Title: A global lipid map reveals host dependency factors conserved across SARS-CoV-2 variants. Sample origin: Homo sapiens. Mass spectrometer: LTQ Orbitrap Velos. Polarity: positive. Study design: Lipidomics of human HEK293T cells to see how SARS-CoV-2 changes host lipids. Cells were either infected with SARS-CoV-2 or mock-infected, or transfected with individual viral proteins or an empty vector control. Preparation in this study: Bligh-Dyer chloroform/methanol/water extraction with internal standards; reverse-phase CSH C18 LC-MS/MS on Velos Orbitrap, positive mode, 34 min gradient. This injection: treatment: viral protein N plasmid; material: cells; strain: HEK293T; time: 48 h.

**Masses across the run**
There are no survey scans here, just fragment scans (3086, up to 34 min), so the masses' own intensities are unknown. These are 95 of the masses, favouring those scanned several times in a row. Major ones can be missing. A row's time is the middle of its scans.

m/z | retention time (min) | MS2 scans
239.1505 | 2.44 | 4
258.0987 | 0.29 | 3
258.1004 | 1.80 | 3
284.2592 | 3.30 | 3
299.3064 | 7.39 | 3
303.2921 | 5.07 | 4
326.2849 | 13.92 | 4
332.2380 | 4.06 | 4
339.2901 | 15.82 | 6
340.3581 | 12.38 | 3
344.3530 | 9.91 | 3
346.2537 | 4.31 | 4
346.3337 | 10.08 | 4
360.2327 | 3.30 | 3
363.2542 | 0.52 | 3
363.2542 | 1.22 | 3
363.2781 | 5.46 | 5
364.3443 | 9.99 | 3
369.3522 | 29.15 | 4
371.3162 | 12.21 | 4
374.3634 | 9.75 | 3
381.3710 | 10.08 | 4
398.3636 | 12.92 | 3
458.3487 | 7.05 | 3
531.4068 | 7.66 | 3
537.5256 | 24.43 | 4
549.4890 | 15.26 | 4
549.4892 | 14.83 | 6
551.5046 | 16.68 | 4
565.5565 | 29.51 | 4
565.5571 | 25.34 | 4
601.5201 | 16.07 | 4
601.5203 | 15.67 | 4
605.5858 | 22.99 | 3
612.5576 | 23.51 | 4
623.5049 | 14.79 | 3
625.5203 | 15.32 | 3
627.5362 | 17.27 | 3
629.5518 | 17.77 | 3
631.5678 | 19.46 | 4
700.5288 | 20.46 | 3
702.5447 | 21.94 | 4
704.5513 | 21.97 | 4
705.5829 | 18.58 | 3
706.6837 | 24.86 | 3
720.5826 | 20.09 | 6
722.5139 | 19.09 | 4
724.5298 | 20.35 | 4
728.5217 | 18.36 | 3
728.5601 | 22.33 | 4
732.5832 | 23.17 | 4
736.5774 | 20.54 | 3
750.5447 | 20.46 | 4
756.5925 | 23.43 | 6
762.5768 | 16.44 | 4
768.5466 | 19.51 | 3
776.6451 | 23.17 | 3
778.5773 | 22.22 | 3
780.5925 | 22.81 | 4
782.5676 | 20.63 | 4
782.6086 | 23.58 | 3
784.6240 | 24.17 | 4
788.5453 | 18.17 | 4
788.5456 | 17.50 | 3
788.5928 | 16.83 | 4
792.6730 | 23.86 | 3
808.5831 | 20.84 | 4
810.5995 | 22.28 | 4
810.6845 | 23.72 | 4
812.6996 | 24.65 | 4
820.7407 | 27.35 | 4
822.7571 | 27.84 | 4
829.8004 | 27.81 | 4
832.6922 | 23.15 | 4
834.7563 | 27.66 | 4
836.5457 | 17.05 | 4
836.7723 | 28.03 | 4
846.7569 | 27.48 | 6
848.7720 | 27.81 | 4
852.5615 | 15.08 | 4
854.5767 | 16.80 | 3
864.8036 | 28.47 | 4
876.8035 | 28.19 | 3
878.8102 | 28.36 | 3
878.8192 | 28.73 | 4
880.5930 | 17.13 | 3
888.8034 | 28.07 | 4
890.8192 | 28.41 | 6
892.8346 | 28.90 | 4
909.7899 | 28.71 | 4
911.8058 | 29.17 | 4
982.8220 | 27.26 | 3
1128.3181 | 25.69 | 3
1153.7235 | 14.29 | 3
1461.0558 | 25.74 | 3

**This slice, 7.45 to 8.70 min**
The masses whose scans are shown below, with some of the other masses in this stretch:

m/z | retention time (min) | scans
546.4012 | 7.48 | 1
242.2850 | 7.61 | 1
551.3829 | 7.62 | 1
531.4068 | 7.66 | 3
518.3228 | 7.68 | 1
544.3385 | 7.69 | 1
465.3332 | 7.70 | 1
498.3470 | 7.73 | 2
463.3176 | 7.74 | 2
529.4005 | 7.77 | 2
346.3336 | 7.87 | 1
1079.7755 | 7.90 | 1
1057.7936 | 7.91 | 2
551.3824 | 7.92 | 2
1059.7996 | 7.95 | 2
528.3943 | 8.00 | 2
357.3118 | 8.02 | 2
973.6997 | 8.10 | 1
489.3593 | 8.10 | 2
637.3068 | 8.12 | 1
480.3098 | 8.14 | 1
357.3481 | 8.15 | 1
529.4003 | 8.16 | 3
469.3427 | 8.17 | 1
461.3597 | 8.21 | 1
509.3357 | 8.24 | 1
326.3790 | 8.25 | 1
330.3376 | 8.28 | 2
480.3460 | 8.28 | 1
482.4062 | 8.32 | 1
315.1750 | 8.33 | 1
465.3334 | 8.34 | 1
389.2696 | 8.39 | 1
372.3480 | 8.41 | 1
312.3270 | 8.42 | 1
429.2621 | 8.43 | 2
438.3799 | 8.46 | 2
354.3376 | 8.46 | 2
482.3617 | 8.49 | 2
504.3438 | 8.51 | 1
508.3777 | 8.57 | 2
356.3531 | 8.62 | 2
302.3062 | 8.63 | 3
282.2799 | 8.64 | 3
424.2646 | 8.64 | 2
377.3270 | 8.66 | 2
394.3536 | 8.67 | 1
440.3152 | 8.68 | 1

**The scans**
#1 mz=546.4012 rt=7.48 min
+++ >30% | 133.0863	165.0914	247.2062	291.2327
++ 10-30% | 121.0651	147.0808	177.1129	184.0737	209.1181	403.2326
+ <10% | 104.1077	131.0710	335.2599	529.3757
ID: The ion is C29H56NO8+.
Annotated peaks:
  121.0651 C8H9O+
  131.0710 C6H11O3+
  147.0808 C10H11O+
  165.0914 C10H13O2+
  209.1181 C12H17O3+
  247.2062 C17H27O+
  291.2327 C19H31O2+
  403.2326 C20H35O8+
  529.3757 C29H53O8+ (loss of NH3)

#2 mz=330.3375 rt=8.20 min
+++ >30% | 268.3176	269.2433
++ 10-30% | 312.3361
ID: The ion is C20H44NO2+. This scan alone may not settle the call. Some main peaks are unassigned, so the spectrum may be mixed.

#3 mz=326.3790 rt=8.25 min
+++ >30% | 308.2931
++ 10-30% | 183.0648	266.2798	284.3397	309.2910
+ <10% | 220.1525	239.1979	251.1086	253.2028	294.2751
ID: Best ion formula, uncertain: C22H48N+. This scan alone may not settle the call. Some main peaks are unassigned, so the spectrum may be mixed.

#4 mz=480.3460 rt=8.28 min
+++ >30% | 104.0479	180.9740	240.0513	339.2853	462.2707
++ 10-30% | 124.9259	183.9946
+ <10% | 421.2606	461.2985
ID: Best ion formula, uncertain: C24H51NO6P+. This scan alone may not settle the call.

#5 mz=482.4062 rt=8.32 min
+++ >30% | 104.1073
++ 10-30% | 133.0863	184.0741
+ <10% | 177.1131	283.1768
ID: Best ion formula, uncertain: C25H56NO7+.
Annotated peaks:
  283.1768 C12H27O7+

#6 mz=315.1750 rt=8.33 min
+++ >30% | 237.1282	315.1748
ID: Ion C23H23O+, likely [M+H]+ of C23H22O; structure open.
Annotated peaks:
  237.1282 C17H17O+ (loss of C6H6)
  315.1748 precursor

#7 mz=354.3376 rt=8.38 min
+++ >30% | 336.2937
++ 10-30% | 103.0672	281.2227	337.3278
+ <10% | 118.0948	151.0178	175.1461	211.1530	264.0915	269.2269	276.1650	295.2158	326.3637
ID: Best ion formula, uncertain: C22H44NO2+. Some main peaks are unassigned, so the spectrum may be mixed.

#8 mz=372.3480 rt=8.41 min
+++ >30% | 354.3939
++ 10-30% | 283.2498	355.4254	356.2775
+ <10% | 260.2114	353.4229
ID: Best ion formula, uncertain: C22H46NO3+. Some main peaks are unassigned, so the spectrum may be mixed.

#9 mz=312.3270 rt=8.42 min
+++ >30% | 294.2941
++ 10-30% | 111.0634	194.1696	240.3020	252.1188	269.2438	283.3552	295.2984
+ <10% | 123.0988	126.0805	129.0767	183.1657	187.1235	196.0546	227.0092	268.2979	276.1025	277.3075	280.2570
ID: Best ion formula, uncertain: C20H42NO+.

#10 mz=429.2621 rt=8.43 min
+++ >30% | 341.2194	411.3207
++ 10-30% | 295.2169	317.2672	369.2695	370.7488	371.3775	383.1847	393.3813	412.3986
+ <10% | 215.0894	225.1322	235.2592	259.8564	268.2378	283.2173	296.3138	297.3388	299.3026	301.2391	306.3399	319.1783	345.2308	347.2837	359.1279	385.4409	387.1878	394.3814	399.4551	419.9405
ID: Best ion formula, uncertain: C24H38NaO5+. This scan alone may not settle the call. Some main peaks are unassigned, so the spectrum may be mixed.

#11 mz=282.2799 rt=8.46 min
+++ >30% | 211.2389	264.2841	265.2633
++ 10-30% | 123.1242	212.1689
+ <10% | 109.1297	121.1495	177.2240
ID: Best ion formula, uncertain: C18H36NO+. Some main peaks are unassigned, so the spectrum may be mixed.

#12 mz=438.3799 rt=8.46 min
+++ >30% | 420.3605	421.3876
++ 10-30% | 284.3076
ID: Best ion formula, uncertain: C23H52NO6+. This scan alone may not settle the call. Some main peaks are unassigned, so the spectrum may be mixed.

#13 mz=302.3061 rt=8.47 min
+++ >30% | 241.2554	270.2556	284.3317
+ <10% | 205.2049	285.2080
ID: Best ion formula, uncertain: C18H40NO2+. Some main peaks are unassigned, so the spectrum may be mixed.

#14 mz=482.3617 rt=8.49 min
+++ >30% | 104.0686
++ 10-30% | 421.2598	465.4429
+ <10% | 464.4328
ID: The ion is C24H53NO6P+. This scan alone may not settle the call.

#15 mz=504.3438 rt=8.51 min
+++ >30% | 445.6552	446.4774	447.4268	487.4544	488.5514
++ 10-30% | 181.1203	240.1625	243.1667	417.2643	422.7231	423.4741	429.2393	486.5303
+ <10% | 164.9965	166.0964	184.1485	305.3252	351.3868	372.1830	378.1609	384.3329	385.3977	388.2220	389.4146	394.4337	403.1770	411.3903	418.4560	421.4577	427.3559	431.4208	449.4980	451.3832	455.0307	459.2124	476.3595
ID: Best ion formula, uncertain: C24H52NNaO6P+. This scan alone may not settle the call. Some main peaks are unassigned, so the spectrum may be mixed.

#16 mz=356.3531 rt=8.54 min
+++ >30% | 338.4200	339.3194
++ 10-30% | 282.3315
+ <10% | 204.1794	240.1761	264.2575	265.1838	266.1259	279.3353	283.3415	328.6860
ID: Best ion formula, uncertain: C22H46NO2+. Some main peaks are unassigned, so the spectrum may be mixed.

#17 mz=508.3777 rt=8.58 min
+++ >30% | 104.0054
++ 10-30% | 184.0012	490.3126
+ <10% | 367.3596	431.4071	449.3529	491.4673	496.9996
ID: Best ion formula, uncertain: C26H55NO6P+. Some main peaks are unassigned, so the spectrum may be mixed.

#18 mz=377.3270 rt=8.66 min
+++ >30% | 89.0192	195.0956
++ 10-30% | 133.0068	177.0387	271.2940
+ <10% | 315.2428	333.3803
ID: The ion is C21H45O5+. This scan alone may not settle the call. Some main peaks are unassigned, so the spectrum may be mixed.

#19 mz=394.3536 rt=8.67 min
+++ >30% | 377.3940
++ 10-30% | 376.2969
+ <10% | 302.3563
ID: Best ion formula, uncertain: C21H48NO5+. This scan alone may not settle the call. Some main peaks are unassigned, so the spectrum may be mixed.

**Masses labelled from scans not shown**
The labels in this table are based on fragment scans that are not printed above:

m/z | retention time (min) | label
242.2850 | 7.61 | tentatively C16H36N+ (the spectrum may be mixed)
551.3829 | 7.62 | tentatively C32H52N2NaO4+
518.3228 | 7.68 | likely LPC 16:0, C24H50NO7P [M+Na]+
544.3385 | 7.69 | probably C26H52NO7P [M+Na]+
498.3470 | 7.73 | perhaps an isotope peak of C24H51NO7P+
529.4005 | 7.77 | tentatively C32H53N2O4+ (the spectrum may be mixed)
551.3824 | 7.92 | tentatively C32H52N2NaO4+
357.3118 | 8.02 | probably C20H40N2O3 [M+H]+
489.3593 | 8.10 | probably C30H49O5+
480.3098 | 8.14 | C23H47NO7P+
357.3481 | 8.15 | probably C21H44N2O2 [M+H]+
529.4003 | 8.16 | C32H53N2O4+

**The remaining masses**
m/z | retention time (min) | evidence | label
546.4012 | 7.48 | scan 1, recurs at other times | C29H56NO8+ (perhaps background, or a peak's tail)
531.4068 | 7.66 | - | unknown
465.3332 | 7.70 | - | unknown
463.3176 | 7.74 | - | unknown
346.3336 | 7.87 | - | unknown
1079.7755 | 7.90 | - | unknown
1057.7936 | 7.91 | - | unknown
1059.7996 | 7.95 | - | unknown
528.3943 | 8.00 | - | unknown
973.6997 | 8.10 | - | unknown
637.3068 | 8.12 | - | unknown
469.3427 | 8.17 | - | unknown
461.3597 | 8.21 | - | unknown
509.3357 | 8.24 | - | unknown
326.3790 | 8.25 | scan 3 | tentatively C22H48N+ (the spectrum may be mixed)
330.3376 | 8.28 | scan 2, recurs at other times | probably C20H44NO2+ (the spectrum may be mixed) (perhaps background, or a peak's tail)
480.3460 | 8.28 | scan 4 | tentatively C24H51NO6P+
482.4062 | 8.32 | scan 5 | tentatively C25H56NO7+
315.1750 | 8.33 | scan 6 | probably C23H22O [M+H]+
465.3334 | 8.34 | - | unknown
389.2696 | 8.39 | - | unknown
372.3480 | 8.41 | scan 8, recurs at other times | tentatively C22H46NO3+ (the spectrum may be mixed) (perhaps background, or a peak's tail)
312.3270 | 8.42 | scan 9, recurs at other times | tentatively C20H42NO+ (perhaps background, or a peak's tail)
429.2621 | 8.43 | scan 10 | tentatively C24H38NaO5+ (the spectrum may be mixed)
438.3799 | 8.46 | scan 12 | tentatively C23H52NO6+ (the spectrum may be mixed)
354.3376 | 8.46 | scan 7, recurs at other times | tentatively C22H44NO2+ (the spectrum may be mixed) (perhaps background, or a peak's tail)
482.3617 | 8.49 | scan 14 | probably C24H53NO6P+
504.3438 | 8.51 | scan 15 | tentatively C24H52NNaO6P+ (the spectrum may be mixed)
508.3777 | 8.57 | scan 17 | tentatively C26H55NO6P+ (the spectrum may be mixed)
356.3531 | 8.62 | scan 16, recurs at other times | tentatively C22H46NO2+ (the spectrum may be mixed) (perhaps background, or a peak's tail)
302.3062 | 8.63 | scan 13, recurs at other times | tentatively C18H40NO2+ (the spectrum may be mixed) (perhaps background, or a peak's tail)
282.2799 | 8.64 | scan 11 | tentatively C18H36NO+ (the spectrum may be mixed)
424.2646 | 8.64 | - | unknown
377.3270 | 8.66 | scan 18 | probably C21H45O5+ (the spectrum may be mixed)
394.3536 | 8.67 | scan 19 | tentatively C21H48NO5+ (the spectrum may be mixed)
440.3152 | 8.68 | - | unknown